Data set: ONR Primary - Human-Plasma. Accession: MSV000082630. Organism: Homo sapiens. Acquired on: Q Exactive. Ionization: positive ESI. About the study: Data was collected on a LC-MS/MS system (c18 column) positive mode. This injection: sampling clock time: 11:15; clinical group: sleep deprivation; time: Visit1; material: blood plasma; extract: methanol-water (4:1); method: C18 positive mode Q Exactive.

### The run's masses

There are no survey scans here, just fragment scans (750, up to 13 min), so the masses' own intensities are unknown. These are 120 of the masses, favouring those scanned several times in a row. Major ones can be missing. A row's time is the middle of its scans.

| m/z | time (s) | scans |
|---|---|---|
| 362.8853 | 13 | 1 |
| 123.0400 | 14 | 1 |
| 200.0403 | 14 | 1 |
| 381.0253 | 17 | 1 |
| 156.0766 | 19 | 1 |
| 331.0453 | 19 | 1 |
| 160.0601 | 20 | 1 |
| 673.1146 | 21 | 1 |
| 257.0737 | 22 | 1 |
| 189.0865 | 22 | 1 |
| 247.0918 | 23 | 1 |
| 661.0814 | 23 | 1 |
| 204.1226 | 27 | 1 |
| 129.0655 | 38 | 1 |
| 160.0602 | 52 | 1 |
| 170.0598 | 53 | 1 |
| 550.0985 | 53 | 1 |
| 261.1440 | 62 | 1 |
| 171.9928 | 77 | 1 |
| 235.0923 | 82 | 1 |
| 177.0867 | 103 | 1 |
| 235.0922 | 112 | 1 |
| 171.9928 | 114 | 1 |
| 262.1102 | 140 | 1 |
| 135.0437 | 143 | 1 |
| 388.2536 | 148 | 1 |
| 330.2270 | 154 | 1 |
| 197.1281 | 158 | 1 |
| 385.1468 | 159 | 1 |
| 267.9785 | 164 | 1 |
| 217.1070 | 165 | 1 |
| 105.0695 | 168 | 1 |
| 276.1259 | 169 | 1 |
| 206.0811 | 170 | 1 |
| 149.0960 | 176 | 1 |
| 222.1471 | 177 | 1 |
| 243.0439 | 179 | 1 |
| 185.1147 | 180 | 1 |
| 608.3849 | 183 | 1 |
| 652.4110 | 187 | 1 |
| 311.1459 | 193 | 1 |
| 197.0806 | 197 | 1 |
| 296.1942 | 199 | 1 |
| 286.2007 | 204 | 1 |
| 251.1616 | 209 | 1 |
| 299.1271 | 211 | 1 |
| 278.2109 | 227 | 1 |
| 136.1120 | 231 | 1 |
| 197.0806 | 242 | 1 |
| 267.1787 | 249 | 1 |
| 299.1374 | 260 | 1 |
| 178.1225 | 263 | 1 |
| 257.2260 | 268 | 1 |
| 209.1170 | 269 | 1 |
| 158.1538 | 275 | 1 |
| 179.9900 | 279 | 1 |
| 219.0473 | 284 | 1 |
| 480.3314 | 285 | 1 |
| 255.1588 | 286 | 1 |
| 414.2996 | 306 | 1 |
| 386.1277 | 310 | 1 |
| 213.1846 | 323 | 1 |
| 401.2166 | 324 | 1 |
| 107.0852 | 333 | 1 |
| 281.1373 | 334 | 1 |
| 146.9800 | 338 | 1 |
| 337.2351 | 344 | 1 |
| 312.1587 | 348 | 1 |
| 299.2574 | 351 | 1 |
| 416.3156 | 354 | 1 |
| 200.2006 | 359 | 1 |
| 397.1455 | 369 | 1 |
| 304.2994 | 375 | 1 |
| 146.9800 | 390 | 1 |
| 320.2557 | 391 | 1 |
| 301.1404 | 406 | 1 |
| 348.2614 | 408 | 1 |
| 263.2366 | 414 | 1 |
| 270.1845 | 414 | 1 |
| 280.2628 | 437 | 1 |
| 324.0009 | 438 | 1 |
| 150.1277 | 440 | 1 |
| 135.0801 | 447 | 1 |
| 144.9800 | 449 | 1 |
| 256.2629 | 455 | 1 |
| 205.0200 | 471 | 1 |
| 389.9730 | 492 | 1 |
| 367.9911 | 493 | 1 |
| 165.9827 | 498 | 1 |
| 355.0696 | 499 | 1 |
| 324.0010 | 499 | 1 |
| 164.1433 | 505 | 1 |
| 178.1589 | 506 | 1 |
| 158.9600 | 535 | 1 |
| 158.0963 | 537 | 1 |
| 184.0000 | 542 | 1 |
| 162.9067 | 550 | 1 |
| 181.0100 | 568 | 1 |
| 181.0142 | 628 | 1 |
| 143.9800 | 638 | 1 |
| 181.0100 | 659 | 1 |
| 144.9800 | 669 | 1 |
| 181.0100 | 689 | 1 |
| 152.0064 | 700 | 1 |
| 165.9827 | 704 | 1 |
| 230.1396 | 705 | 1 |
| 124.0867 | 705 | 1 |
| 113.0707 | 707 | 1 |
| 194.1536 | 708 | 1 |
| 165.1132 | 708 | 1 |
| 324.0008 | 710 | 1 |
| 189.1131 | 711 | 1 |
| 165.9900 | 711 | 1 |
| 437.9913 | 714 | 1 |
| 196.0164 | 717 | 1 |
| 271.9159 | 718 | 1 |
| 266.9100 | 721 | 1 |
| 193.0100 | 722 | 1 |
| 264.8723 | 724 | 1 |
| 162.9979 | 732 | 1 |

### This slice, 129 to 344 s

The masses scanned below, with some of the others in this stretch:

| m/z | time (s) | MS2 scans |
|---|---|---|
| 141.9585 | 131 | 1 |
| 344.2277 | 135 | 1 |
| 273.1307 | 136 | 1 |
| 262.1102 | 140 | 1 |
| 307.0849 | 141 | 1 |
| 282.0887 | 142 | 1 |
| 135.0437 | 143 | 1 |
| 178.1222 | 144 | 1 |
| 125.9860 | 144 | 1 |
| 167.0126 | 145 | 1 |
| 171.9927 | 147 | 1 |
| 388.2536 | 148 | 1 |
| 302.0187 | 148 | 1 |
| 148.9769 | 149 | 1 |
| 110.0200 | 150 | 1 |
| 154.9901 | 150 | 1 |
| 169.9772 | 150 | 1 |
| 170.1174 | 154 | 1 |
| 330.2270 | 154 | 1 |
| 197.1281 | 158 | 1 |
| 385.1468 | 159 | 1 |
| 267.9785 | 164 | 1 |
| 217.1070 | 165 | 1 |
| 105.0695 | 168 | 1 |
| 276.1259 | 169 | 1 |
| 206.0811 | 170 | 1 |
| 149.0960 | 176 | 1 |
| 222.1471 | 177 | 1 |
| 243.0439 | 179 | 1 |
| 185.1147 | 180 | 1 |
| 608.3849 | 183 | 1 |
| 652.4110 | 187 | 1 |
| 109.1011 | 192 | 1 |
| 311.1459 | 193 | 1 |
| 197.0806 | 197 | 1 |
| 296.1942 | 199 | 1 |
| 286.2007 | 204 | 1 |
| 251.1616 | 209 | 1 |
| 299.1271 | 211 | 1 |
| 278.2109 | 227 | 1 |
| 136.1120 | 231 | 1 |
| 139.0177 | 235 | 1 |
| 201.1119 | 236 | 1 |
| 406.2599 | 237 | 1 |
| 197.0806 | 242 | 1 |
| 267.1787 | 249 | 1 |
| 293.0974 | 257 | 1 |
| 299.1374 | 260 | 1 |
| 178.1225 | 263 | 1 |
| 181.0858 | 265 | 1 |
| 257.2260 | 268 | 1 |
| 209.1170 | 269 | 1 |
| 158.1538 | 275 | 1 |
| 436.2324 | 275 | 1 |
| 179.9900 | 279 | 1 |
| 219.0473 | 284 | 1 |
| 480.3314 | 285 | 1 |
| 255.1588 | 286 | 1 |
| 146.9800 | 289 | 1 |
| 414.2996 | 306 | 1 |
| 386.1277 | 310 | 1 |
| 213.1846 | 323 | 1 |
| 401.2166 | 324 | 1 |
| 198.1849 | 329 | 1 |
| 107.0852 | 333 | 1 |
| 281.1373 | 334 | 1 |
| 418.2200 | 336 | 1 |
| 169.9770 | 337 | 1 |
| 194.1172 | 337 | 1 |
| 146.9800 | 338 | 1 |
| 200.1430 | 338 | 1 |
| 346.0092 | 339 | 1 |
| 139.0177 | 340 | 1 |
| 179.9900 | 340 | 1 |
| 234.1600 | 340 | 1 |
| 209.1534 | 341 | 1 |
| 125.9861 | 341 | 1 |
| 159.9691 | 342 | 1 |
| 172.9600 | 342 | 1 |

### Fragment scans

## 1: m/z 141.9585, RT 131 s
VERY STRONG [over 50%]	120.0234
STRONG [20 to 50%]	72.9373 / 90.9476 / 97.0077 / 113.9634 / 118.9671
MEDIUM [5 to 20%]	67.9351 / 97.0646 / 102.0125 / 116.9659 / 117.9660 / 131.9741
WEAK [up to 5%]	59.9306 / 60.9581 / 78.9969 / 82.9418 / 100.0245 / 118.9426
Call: Reads as inorganic or metal-containing ion. (p = 0.80)

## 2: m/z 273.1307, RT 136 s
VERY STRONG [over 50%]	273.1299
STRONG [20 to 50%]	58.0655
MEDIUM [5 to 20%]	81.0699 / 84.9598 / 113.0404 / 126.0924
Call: Reads as inorganic or metal-containing ion. A better scan would help confirm this. (p = 0.78)

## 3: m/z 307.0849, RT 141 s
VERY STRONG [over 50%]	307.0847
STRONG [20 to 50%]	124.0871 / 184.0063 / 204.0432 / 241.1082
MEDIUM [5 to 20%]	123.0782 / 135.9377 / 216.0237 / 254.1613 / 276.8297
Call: Tentatively Cc1cc(C)nc(NS(=O)(=O)c2ccc(NC=O)cc2)n1 (C13H14N4O3S, [M+H]+). (p = 0.69).
Possible structures for C13H14N4O3S [M+H]+ (probability): Cc1cc(C)nc(NS(=O)(=O)c2ccc(NC=O)cc2)n1: 69%; other: 31%
Annotated peaks: 123.0782 C6H9N3+•; 124.0871 C6H10N3+; 184.0063 C7H6NO3S+; 204.0432 C6H10N3O3S+; 241.1082 C13H13N4O+ (loss of H2O2S); 307.0847 C13H15N4O3S+ precursor

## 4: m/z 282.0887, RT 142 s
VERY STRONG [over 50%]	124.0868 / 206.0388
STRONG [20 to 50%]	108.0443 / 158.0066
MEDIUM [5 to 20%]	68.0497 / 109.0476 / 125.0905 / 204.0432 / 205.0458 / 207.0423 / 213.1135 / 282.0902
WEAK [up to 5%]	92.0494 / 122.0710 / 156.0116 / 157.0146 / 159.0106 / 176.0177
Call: Low-mass fragments fit 124.0868 C6H10N3+, 108.0443 C6H6NO+, 68.0497 C4H6N+.

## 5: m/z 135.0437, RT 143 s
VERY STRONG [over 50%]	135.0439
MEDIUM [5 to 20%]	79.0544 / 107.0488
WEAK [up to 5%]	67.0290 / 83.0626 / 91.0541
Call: Likely formula C8H6O2 ([M+H]+, ion C8H7O2+). (p = 0.86).
Possible structures for C8H6O2 [M+H]+ (probability): Phthalaldehyde, O=Cc1ccccc1C=O: 32%; 3-methylcyclopenta[b]furan-2-one, CC1=C2C=CC=C2OC1=O: 8%; 1,3-dihydropentalene-2,5-dione, O=C1C=C2CC(=O)CC2=C1: 6%; other: 54%
Annotated peaks: 79.0544 C6H7+ (loss of C2O2); 91.0541 C7H7+ (loss of CO2); 107.0488 C7H7O+ (loss of CO); 135.0439 C8H7O2+ precursor

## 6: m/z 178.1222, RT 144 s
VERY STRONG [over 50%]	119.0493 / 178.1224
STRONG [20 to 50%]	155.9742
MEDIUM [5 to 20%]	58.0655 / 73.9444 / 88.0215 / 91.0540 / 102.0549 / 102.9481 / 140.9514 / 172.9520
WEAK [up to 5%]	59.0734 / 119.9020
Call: Composition C11H16NO+; not identified further.

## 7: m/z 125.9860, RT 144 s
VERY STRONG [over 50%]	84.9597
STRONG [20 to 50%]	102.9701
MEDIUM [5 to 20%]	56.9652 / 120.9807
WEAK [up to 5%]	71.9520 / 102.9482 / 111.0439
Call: Likely calcium adduct ion: CaC3H4NO2+. (p = 0.65)

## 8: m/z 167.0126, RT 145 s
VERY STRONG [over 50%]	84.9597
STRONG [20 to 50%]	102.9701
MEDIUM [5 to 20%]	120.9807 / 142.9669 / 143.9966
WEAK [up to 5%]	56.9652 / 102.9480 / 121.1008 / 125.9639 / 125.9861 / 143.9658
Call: Reads as inorganic or metal-containing ion. (p = 0.80)

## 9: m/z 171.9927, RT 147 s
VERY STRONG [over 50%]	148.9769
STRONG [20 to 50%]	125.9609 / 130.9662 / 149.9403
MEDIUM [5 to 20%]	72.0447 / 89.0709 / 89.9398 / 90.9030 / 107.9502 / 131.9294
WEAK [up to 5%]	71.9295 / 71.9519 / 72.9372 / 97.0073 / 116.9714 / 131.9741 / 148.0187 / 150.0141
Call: Reads as inorganic or metal-containing ion. (p = 0.80)

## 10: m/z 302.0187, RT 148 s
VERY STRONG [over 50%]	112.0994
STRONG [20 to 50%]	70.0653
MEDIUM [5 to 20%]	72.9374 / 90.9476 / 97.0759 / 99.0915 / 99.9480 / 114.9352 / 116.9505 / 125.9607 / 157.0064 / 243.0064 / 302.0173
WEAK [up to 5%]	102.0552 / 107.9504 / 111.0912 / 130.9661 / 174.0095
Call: Low-mass fragments fit 99.0915 C5H11N2+, 97.0759 C5H9N2+, 70.0653 C4H8N+.

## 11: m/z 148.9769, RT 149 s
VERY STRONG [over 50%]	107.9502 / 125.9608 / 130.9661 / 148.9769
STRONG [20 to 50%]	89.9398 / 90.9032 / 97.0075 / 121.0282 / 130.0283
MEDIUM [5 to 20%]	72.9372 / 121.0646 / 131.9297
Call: Reads as inorganic or metal-containing ion. (p = 0.80)

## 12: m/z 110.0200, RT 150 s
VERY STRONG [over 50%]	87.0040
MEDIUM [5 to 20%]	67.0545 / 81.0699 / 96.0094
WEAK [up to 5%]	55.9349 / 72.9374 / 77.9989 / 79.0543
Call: Reads as inorganic or metal-containing ion. A better scan would help confirm this. (p = 0.90)

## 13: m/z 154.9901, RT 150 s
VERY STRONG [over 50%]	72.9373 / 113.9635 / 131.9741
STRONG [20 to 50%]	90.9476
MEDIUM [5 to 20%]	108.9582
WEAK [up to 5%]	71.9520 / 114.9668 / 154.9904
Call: Reads as inorganic or metal-containing ion. (p = 0.80)

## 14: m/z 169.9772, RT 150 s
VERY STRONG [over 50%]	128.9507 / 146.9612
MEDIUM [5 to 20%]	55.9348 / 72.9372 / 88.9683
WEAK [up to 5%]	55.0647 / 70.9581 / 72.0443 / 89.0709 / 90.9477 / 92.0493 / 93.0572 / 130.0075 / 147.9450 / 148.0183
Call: Reads as inorganic or metal-containing ion. (p = 0.80)

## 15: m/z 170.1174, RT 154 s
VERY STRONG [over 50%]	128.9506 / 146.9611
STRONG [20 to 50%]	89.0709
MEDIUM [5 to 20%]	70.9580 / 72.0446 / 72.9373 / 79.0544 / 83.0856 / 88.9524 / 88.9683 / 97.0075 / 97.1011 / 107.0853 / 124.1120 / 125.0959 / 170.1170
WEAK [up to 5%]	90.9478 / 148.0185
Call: Composition C9H16NO2+; not identified further. Much of the strong signal is not assigned to this ion.

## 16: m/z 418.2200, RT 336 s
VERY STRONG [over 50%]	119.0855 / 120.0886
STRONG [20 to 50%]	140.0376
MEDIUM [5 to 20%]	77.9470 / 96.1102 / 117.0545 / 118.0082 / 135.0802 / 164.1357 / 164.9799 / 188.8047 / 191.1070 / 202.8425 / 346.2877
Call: Best ion formula, uncertain: C23H32NO6+. (p = 0.62).
Possible structures for C23H28O6 [M+NH4]+ (probability): CC(=O)OCC(O)COc1ccc(C(C)(C)c2ccc(OCC3CO3)cc2)cc1: 43%; other: 57%
Annotated peaks: 117.0545 C5H9O3+; 119.0855 C9H11+; 135.0802 C9H11O+; 191.1070 C12H15O2+

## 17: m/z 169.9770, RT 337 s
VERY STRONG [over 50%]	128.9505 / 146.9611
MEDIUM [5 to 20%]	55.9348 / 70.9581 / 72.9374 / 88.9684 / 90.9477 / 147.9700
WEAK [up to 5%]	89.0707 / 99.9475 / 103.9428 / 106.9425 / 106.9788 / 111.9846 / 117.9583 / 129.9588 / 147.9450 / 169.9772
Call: Reads as inorganic or metal-containing ion. (p = 0.80)

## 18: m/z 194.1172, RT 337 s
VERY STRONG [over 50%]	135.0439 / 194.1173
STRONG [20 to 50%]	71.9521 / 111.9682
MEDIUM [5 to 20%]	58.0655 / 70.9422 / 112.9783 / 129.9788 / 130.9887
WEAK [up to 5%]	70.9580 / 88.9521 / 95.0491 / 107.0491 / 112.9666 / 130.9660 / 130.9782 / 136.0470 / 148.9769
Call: Likely formula C11H16NO2 ([M]+, ion C11H16NO2+). (p = 0.81).
Possible structures for C11H16NO2 [M]+ (probability): (4-carboxyphenyl)methyl-trimethylazanium, C[N+](C)(C)Cc1ccc(C(=O)O)cc1: 48%; (3-carboxyphenyl)methyl-trimethylazanium, C[N+](C)(C)Cc1cccc(C(=O)O)c1: 3%; other: 49%
Annotated peaks: 58.0655 C3H8N+; 107.0491 C7H7O+ (loss of C4H9NO); 135.0439 C8H7O2+ (loss of C3H9N); 194.1173 C11H16NO2+ precursor

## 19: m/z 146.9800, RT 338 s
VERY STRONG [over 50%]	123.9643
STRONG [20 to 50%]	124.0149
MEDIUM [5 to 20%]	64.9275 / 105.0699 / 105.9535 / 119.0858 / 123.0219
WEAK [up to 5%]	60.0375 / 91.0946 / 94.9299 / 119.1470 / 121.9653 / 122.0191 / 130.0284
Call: Reads as inorganic or metal-containing ion. A better scan would help confirm this. (p = 0.78)

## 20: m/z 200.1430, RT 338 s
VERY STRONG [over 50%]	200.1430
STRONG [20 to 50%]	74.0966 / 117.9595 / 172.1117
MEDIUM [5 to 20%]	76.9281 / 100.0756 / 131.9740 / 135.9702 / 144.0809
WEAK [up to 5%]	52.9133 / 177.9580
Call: Composition C14H18N+; not identified further. A better scan would help confirm this. (p = 0.91).
Annotated peaks: 74.0966 C4H12N+; 144.0809 C10H10N+ (loss of C4H8); 172.1117 C12H14N+ (loss of C2H4); 200.1430 C14H18N+ precursor

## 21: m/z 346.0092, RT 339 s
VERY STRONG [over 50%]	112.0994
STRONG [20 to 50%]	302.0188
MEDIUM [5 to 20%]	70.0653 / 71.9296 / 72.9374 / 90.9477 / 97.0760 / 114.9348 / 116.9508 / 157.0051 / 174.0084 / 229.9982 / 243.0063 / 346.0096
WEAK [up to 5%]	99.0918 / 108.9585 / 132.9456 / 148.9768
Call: Likely iron adduct ion: FeC10H14N2O8+. (p = 0.67)

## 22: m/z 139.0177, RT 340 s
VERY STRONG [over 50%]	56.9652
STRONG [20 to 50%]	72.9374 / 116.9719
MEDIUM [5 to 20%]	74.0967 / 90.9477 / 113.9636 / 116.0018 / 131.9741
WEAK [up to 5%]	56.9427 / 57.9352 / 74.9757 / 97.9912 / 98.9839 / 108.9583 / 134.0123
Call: Reads as inorganic or metal-containing ion. (p = 0.80)

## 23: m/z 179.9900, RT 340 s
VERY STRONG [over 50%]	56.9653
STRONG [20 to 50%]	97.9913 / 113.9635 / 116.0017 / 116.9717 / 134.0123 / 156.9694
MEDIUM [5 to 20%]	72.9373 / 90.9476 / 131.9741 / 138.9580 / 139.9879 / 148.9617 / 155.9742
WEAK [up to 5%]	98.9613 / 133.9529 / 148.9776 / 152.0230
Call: Reads as inorganic or metal-containing ion. (p = 0.80)

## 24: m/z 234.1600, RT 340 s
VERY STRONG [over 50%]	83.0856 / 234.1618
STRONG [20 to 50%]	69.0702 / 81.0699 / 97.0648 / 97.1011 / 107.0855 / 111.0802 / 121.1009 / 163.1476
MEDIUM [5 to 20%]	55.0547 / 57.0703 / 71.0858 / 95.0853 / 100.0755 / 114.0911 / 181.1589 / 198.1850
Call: Ranked ion formulas (unconfirmed): C13H20N3O+, score 0.54. Under C13H20N3O+: assigned product ions: 163.1476 C12H19+, 121.1009 C9H13+, 114.0911 C6H12NO+, 111.0802 C7H11O+, 107.0855 C8H11+, 100.0755 C5H10NO+, 97.1011 C7H13+, 97.0648 C6H9O+, 95.0853 C7H11+, 83.0856 C6H11+, 81.0699 C6H9+, 71.0858 C5H11+, 69.0702 C5H9+, 57.0703 C4H9+, 55.0547 C4H7+.

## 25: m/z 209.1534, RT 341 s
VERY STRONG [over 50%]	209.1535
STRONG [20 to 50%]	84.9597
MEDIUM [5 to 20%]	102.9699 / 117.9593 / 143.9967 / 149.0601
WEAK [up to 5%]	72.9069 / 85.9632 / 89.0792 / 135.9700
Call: Best ion formula, uncertain: C13H21O2+. A better scan would help confirm this.

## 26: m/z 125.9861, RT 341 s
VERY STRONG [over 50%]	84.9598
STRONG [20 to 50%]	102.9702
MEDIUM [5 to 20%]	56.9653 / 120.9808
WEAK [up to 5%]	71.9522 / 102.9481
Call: Likely calcium adduct ion: CaC3H4NO2+. (p = 0.65)

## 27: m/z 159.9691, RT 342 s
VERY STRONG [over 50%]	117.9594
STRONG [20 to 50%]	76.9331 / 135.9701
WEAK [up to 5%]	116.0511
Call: Reads as inorganic or metal-containing ion. (p = 0.80)

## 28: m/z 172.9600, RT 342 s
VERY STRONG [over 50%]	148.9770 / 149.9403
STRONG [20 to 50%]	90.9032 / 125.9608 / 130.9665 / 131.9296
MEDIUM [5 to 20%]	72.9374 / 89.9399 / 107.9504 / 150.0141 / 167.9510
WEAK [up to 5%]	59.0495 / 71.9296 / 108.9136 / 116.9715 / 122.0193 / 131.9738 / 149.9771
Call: Reads as inorganic or metal-containing ion. (p = 0.80)

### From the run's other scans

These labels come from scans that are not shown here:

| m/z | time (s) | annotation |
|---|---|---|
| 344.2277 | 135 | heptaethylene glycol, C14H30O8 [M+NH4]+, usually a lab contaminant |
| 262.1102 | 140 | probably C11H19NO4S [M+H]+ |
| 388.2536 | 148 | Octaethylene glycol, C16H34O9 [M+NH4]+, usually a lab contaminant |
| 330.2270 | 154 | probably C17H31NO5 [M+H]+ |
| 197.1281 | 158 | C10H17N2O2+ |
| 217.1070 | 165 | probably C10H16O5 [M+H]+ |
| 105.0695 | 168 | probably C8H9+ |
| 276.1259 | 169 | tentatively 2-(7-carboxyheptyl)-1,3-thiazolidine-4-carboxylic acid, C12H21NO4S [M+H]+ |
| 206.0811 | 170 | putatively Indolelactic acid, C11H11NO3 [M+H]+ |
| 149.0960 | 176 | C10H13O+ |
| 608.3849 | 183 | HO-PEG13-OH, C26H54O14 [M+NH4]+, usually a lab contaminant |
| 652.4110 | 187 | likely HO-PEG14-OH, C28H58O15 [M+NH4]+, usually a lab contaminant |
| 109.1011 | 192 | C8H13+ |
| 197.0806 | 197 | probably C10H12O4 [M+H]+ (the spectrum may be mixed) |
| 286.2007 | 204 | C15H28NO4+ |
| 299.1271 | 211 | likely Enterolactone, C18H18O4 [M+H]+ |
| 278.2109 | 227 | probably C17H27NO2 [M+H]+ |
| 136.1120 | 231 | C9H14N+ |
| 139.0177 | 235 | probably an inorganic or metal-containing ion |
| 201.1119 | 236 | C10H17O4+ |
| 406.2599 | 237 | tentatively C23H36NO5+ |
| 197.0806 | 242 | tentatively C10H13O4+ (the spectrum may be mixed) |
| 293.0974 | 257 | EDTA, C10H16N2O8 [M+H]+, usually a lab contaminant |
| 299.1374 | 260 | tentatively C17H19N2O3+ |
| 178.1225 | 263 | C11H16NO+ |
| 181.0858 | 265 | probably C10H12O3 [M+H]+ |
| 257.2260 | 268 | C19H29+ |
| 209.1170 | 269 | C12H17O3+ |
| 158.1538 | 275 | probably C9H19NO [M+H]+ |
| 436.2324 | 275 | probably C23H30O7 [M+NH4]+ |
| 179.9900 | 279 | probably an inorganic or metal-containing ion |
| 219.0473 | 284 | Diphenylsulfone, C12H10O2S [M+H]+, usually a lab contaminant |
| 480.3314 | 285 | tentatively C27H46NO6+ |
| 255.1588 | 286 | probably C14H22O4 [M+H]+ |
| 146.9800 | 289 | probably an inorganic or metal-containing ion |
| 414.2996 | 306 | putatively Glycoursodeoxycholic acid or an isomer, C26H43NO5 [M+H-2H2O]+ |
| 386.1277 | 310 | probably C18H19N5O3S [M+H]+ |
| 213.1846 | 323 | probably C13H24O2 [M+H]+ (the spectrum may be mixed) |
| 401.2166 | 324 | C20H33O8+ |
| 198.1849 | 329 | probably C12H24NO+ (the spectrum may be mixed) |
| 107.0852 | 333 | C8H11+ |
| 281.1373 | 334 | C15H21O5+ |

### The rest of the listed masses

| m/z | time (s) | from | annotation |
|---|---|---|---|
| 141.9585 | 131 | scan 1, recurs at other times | probably an inorganic or metal-containing ion (perhaps background, or a peak's tail) |
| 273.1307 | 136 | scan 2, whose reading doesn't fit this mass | unknown |
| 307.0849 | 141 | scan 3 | tentatively Cc1cc(C)nc(NS(=O)(=O)c2ccc(NC=O)cc2)n1, C13H14N4O3S [M+H]+ |
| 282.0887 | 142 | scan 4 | unknown |
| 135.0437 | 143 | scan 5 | probably C8H6O2 [M+H]+ |
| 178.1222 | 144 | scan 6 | probably C11H16NO+ |
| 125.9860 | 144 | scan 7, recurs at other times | probably a calcium adduct ion (perhaps background, or a peak's tail) |
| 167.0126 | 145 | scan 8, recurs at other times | probably an inorganic or metal-containing ion (perhaps background, or a peak's tail) |
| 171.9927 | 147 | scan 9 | probably an inorganic or metal-containing ion |
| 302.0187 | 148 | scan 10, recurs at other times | unknown (perhaps background, or a peak's tail) |
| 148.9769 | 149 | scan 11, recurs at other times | probably an inorganic or metal-containing ion (perhaps background, or a peak's tail) |
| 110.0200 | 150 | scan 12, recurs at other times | probably an inorganic or metal-containing ion (perhaps background, or a peak's tail) |
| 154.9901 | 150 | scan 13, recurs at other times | probably an inorganic or metal-containing ion (perhaps background, or a peak's tail) |
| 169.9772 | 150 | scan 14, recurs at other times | probably an inorganic or metal-containing ion (perhaps background, or a peak's tail) |
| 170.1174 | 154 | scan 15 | probably C9H16NO2+ (the spectrum may be mixed) |
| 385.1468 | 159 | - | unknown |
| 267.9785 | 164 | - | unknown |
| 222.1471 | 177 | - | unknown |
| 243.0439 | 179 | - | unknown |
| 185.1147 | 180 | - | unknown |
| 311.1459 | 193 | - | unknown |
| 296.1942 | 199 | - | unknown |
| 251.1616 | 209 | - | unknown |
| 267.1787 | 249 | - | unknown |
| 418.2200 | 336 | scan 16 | tentatively C23H32NO6+ |
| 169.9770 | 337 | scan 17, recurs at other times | probably an inorganic or metal-containing ion (perhaps background, or a peak's tail) |
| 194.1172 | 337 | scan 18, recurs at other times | probably C11H16NO2 [M]+ (perhaps background, or a peak's tail) |
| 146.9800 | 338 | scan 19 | probably an inorganic or metal-containing ion |
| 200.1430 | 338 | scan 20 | probably C14H18N+ |
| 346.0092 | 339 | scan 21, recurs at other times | probably an iron adduct ion (perhaps background, or a peak's tail) |
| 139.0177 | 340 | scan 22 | probably an inorganic or metal-containing ion |
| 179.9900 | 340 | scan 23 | probably an inorganic or metal-containing ion |
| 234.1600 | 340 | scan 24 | unknown |
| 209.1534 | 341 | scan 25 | tentatively C13H21O2+ |
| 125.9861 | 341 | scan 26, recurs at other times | probably a calcium adduct ion (perhaps background, or a peak's tail) |
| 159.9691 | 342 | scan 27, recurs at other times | probably an inorganic or metal-containing ion (perhaps background, or a peak's tail) |
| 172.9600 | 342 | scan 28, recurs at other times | probably an inorganic or metal-containing ion (perhaps background, or a peak's tail) |